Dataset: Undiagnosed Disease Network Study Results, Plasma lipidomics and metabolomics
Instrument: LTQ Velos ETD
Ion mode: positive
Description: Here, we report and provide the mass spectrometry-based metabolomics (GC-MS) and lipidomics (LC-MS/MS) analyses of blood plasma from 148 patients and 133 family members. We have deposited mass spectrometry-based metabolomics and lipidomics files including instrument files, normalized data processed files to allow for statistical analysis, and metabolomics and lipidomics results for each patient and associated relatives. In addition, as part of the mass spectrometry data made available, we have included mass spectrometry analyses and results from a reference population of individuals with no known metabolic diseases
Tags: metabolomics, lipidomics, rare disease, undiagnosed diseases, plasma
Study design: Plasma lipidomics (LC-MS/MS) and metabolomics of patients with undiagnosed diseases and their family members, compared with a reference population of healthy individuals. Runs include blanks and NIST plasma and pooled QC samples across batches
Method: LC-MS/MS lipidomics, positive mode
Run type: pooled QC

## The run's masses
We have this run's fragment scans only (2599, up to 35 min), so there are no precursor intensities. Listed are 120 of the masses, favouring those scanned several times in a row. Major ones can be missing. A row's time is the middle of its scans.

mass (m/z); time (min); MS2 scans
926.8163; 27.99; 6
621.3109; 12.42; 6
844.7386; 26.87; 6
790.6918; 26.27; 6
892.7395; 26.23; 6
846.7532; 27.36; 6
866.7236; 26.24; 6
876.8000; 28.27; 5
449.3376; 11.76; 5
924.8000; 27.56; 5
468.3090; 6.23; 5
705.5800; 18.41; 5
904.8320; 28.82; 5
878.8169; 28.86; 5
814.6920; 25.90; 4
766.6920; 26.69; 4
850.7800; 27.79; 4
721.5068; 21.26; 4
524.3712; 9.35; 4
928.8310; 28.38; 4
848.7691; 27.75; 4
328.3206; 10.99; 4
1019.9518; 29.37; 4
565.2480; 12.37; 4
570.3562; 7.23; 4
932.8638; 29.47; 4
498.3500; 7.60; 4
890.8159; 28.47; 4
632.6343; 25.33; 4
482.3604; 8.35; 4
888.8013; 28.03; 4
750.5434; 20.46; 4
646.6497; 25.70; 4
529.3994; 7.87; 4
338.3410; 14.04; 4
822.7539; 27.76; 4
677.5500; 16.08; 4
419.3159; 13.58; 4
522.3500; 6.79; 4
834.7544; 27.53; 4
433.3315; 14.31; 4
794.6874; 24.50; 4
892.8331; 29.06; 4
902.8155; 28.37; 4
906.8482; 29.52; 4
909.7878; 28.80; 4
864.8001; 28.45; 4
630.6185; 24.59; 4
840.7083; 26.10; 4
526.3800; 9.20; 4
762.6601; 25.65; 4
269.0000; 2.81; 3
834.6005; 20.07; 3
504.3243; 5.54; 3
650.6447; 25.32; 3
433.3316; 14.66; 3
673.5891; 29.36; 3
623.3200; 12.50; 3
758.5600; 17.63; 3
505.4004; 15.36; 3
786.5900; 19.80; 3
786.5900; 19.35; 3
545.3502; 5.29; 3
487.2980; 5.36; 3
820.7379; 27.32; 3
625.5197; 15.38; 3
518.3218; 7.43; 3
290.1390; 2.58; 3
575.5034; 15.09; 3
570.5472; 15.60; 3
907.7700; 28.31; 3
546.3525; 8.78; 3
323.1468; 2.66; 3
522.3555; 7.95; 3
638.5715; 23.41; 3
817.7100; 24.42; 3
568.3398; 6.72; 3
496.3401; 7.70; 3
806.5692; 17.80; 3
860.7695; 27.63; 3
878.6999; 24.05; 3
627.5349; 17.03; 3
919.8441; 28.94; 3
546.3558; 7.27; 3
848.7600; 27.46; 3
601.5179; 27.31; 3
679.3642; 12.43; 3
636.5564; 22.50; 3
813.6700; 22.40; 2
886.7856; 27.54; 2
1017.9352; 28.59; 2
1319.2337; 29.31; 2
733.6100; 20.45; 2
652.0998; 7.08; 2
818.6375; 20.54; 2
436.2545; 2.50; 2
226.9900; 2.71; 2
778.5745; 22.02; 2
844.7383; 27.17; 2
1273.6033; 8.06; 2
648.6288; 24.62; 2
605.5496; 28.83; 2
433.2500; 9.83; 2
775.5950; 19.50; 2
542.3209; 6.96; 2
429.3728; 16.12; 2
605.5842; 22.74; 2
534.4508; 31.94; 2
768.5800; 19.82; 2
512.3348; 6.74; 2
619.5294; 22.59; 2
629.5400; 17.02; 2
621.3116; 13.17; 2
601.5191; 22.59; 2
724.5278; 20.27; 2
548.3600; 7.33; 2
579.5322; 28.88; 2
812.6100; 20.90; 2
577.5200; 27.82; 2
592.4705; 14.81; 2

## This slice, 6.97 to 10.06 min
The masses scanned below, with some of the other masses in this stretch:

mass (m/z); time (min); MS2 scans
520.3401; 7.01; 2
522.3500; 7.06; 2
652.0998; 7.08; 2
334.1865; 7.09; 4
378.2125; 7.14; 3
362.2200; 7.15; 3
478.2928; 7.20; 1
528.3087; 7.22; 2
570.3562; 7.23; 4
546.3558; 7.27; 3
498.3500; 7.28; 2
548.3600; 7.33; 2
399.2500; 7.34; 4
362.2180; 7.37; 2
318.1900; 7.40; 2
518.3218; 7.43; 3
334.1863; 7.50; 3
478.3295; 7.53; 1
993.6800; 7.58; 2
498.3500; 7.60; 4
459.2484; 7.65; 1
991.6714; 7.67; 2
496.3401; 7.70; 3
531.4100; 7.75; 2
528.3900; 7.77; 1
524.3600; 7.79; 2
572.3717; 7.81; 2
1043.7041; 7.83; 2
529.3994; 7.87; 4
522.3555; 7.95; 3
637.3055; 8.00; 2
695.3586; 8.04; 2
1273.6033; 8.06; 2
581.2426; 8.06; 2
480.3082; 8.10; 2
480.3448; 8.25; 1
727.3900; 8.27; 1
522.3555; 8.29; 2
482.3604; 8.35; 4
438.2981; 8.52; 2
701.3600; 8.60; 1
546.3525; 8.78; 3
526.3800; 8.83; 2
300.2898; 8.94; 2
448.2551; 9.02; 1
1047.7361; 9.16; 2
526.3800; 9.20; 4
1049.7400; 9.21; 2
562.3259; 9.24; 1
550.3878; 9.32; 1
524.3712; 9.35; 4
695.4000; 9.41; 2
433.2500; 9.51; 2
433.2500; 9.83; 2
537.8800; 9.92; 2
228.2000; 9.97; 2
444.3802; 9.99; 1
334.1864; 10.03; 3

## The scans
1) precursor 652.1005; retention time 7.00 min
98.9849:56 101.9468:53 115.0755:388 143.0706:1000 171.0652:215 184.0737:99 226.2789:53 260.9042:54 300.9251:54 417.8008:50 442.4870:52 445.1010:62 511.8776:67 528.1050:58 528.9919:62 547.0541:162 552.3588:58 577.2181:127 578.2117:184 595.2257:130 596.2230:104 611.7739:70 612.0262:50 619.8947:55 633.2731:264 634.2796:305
Fragments with one fitting formula: 143.0706 C7H11O3+, 115.0755 C6H11O2+.

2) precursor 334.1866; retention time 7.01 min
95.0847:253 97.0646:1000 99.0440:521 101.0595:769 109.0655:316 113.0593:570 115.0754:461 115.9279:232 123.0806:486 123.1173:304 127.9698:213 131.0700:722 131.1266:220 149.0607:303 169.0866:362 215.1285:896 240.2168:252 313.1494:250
Likely formula C15H24O7 ([M+NH4]+, ion C15H28NO7+). This scan alone may not settle the call. (p = 0.75).
Peaks:
  95.0847 = C7H11+
  97.0646 = C6H9O+
  99.0440 = C5H7O2+
  101.0595 = C5H9O2+
  109.0655 = C7H9O+
  113.0593 = C6H9O2+
  115.0754 = C6H11O2+
  123.0806 = C8H11O+
  123.1173 = C9H15+
  131.0700 = C6H11O3+
  149.0607 = C9H9O2+
  169.0866 = C9H13O3+
  215.1285 = C11H19O4+

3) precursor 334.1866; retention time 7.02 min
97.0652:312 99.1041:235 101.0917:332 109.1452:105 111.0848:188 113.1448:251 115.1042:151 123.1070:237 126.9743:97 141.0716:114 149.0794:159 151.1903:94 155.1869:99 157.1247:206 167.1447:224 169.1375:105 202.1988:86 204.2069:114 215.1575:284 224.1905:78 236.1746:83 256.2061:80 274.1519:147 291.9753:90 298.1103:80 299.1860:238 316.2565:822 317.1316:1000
Ion formula C15H28NO7+; adduct and structure open. This scan alone may not settle the call.

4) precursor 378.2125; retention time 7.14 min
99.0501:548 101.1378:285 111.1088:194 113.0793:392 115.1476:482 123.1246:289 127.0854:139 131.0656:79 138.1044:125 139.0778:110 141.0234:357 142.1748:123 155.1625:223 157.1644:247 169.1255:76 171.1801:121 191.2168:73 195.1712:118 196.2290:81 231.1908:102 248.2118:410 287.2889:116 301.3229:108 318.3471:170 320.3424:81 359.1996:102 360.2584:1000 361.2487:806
Fragments with one fitting formula: 115.1476 C8H19+.

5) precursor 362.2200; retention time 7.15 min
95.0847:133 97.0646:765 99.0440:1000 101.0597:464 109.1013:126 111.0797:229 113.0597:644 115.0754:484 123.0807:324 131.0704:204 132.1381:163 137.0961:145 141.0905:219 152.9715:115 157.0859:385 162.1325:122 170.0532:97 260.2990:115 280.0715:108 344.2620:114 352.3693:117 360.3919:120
Fragments with one fitting formula: 137.0961 C9H13O+, 132.1381 C7H18NO+, 131.0704 C6H11O3+, 123.0807 C8H11O+, 115.0754 C6H11O2+, 113.0597 C6H9O2+, 109.1013 C8H13+, 101.0597 C5H9O2+, 99.0440 C5H7O2+, 95.0847 C7H11+.

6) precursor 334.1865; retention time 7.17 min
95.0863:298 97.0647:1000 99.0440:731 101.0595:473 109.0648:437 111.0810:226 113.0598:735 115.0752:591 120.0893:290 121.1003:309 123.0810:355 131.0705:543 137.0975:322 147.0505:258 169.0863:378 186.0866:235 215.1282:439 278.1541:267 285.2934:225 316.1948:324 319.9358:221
Likely formula C15H24O7 ([M+NH4]+, ion C15H28NO7+). This scan alone may not settle the call. (p = 0.74).
Peaks:
  95.0863 = C7H11+
  97.0647 = C6H9O+
  99.0440 = C5H7O2+
  101.0595 = C5H9O2+
  109.0648 = C7H9O+
  111.0810 = C7H11O+
  113.0598 = C6H9O2+
  115.0752 = C6H11O2+
  121.1003 = C9H13+
  123.0810 = C8H11O+
  131.0705 = C6H11O3+
  169.0863 = C9H13O3+
  215.1282 = C11H19O4+

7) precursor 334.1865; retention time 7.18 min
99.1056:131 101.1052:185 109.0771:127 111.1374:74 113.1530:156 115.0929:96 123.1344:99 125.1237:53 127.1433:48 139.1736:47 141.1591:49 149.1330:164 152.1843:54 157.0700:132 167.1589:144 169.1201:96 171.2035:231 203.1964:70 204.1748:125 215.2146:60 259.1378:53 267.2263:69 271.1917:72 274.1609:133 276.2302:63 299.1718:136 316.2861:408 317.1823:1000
Ion formula probably C15H28NO7+. This scan alone may not settle the call.

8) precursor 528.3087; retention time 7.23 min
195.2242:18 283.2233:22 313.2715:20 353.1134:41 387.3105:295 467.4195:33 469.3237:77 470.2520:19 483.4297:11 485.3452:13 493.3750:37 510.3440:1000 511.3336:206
Ion formula C27H47NO7P+; adduct and structure open. This scan alone may not settle the call.

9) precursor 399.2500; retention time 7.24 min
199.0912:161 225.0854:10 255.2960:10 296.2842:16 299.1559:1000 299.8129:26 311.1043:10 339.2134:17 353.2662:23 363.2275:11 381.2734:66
Ion formula C18H40O7P+; adduct and structure open. This scan alone may not settle the call. Much of the strong signal is not assigned to this ion.

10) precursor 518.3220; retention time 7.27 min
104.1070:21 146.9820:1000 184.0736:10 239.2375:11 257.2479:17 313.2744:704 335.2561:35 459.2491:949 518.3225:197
Tentatively the lipid LPC 16:0 (C24H50NO7P, [M+Na]+). (p = 0.64).
Peaks:
  146.9820 = C2H5NaO4P+
  313.2744 = C19H37O3+
  459.2491 = C21H41NaO7P+ loss of C3H9N
  518.3225 = C24H50NNaO7P+ precursor

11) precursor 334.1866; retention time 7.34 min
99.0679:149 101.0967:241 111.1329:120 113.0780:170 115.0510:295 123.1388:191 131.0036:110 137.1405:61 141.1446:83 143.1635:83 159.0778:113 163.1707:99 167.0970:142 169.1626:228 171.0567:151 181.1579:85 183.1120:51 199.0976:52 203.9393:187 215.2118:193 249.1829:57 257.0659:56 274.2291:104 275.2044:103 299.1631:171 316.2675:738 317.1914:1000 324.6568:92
Ion formula probably C15H28NO7+. This scan alone may not settle the call.

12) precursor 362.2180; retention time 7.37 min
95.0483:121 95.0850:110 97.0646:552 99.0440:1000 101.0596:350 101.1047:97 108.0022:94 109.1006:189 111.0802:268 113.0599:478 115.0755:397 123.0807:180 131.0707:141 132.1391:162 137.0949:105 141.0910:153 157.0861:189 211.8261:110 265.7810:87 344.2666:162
Likely formula C17H28O7 ([M+NH4]+, ion C17H32NO7+). (p = 0.80).
Peaks:
  95.0483 = C6H7O+
  95.0850 = C7H11+
  97.0646 = C6H9O+
  99.0440 = C5H7O2+
  101.0596 = C5H9O2+
  109.1006 = C8H13+
  111.0802 = C7H11O+
  113.0599 = C6H9O2+
  115.0755 = C6H11O2+
  123.0807 = C8H11O+
  131.0707 = C6H11O3+
  141.0910 = C8H13O2+
  157.0861 = C8H13O3+

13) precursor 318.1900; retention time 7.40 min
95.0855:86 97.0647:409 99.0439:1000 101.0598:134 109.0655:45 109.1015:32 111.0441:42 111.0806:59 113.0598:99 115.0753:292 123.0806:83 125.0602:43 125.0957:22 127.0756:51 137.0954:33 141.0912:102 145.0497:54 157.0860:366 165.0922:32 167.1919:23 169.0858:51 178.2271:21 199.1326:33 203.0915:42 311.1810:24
Likely formula C15H24O6 ([M+NH4]+, ion C15H28NO6+). (p = 0.88).
Peaks:
  95.0855 = C7H11+
  97.0647 = C6H9O+
  99.0439 = C5H7O2+
  101.0598 = C5H9O2+
  109.0655 = C7H9O+
  111.0441 = C6H7O2+
  111.0806 = C7H11O+
  113.0598 = C6H9O2+
  115.0753 = C6H11O2+
  123.0806 = C8H11O+
  125.0602 = C7H9O2+
  127.0756 = C7H11O2+
  141.0912 = C8H13O2+
  145.0497 = C6H9O4+
  157.0860 = C8H13O3+
  169.0858 = C9H13O3+
  203.0915 = C9H15O5+
Structure candidates for C15H24O6 [M+NH4]+, most likely first:
  CC=COC1C(C2COC(C)(C)O2)OC2OC(C)(C)OC21 11%
  none of these 89%

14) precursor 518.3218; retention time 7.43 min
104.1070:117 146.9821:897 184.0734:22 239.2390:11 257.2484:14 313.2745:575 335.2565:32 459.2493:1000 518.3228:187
Tentatively the lipid LPC 16:0 (C24H50NO7P, [M+Na]+). (p = 0.64).
Peaks:
  104.1070 = C5H14NO+
  146.9821 = C2H5NaO4P+
  313.2745 = C19H37O3+
  459.2493 = C21H41NaO7P+ loss of C3H9N
  518.3228 = C24H50NNaO7P+ precursor

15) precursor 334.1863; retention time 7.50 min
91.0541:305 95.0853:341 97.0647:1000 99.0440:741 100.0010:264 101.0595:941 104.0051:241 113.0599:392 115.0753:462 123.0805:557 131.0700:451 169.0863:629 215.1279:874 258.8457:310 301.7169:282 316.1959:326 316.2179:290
Likely formula C15H24O7 ([M+NH4]+, ion C15H28NO7+). This scan alone may not settle the call. (p = 0.74).
Peaks:
  91.0541 = C7H7+
  95.0853 = C7H11+
  97.0647 = C6H9O+
  99.0440 = C5H7O2+
  101.0595 = C5H9O2+
  113.0599 = C6H9O2+
  115.0753 = C6H11O2+
  123.0805 = C8H11O+
  131.0700 = C6H11O3+
  169.0863 = C9H13O3+
  215.1279 = C11H19O4+

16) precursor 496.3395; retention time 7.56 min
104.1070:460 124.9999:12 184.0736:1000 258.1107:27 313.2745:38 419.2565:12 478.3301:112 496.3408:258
Fragments are those of a lysophosphatidylcholine. Mass fits LPC 16:0, C24H50NO7P, as [M+H]+.
Peaks:
  104.1070 = C5H14NO+
  184.0736 = C5H15NO4P+
  478.3301 = C24H49NO6P+ loss of H2O
  496.3408 = C24H51NO7P+ precursor

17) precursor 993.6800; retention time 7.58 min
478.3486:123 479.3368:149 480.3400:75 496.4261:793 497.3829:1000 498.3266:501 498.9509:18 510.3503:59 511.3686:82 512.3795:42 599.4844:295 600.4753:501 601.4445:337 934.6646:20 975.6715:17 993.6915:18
Ion formula probably C48H101N2O14P2+. The selected precursor is its M+2 isotope peak. (p = 0.76)

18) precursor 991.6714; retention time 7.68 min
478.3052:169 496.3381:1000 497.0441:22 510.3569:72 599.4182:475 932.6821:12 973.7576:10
Elutes with scan 16, and the two masses fit one molecule, C24H50NO7P, as [M+H]+ there and [2M+H]+ here. The ion is then C48H101N2O14P2+.
Peaks:
  478.3052 = C20H50NO7P2+
  599.4182 = C30H65O7P2+

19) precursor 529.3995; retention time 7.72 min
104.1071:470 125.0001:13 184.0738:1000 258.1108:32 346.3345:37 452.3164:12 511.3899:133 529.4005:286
Neutral losses: H2O to 511.3899. Fragments with one fitting formula: 104.1071 C5H14NO+.

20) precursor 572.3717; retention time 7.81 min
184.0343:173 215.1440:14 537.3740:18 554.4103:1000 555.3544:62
Ion formula C30H55NO7P+; adduct and structure open. This scan alone may not settle the call. Much of the strong signal is not assigned to this ion.

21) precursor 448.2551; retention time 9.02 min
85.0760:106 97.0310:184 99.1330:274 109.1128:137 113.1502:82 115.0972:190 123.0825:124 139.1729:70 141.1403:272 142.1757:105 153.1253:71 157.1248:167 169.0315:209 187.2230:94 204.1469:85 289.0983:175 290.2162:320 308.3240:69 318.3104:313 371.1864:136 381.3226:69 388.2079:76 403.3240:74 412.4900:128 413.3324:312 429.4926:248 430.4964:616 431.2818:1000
Fragments with one fitting formula: 115.0972 C4H11N4+, 85.0760 C4H9N2+.

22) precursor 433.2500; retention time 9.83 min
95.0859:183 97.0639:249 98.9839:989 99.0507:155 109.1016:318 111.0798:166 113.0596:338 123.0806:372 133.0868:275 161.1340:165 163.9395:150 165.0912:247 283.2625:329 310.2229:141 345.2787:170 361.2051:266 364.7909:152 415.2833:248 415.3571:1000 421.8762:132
Fragments with one fitting formula: 133.0868 C6H13O3+, 123.0806 C8H11O+, 109.1016 C8H13+, 95.0859 C7H11+.

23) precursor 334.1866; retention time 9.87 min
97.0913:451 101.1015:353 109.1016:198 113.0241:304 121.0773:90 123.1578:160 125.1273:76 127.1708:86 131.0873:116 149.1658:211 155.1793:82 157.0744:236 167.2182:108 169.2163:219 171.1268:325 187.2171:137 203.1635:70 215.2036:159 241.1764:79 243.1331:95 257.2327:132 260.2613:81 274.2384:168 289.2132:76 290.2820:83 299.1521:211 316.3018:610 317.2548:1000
Fragments with one fitting formula: 113.0241 C5H5O3+, 109.1016 C8H13+.

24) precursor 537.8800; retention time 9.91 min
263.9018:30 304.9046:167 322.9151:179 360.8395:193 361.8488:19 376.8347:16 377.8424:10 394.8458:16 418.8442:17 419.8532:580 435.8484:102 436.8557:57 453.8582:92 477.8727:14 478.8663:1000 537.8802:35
Likely inorganic or metal-containing ion. (p = 0.80)

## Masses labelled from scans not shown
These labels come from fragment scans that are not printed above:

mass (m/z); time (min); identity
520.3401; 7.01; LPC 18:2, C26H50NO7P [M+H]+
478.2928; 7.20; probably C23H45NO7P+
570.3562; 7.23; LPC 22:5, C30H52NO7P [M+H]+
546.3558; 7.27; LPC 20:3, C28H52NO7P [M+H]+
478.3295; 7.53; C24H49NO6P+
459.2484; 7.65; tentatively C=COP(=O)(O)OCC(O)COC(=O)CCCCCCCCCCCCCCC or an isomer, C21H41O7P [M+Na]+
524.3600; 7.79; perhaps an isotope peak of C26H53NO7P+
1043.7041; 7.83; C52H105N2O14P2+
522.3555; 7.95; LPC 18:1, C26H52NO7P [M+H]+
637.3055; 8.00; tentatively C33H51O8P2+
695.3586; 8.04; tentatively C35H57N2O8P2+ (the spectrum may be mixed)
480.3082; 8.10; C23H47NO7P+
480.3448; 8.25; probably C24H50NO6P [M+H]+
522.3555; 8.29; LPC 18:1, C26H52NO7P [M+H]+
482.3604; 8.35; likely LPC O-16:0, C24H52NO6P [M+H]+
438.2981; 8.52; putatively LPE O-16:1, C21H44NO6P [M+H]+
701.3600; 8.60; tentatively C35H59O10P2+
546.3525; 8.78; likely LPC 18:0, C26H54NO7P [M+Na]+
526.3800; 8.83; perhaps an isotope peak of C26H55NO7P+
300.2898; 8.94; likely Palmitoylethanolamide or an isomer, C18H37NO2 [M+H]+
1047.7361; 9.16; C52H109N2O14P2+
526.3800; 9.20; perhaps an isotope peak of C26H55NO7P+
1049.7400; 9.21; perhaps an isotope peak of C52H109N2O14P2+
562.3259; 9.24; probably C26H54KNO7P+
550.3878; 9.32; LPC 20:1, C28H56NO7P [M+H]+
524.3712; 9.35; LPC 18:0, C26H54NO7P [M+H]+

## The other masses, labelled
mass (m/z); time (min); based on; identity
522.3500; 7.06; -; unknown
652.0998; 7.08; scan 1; unknown
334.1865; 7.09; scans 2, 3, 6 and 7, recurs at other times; probably C15H24O7 [M+NH4]+ (perhaps background, or a peak's tail)
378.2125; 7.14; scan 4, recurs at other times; unknown (perhaps background, or a peak's tail)
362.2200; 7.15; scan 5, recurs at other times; unknown (perhaps background, or a peak's tail)
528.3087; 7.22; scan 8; probably C27H47NO7P+
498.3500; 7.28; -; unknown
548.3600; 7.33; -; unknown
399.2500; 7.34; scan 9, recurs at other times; probably C18H40O7P+ (the spectrum may be mixed) (perhaps background, or a peak's tail)
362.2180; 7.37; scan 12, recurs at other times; probably C17H28O7 [M+NH4]+ (perhaps background, or a peak's tail)
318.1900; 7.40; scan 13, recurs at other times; probably C15H24O6 [M+NH4]+ (perhaps background, or a peak's tail)
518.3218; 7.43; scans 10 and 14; tentatively LPC 16:0, C24H50NO7P [M+Na]+
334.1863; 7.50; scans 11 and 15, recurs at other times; probably C15H24O7 [M+NH4]+ (perhaps background, or a peak's tail)
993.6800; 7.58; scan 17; perhaps an isotope peak of C48H101N2O14P2+
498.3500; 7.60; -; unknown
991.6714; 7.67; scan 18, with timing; probably [2M+H]+ of the molecule that gives 496.3401 (LPC 16:0)
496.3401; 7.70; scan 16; LPC 16:0, C24H50NO7P [M+H]+
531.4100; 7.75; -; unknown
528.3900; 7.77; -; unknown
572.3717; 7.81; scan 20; probably C30H55NO7P+ (the spectrum may be mixed)
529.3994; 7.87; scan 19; unknown
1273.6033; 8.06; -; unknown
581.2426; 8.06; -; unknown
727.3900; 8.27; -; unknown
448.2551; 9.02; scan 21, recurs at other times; unknown (perhaps background, or a peak's tail)
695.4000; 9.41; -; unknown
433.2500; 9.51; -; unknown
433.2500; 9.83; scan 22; unknown
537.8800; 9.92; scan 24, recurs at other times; probably an inorganic or metal-containing ion (perhaps background, or a peak's tail)
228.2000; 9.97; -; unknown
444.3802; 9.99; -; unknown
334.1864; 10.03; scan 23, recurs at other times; unknown (perhaps background, or a peak's tail)

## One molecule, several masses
- At 7.70 min, 2 masses probably come from one molecule, LPC 16:0 (C24H50NO7P): 496.3401 [M+H]+ and 991.6714 [2M+H]+.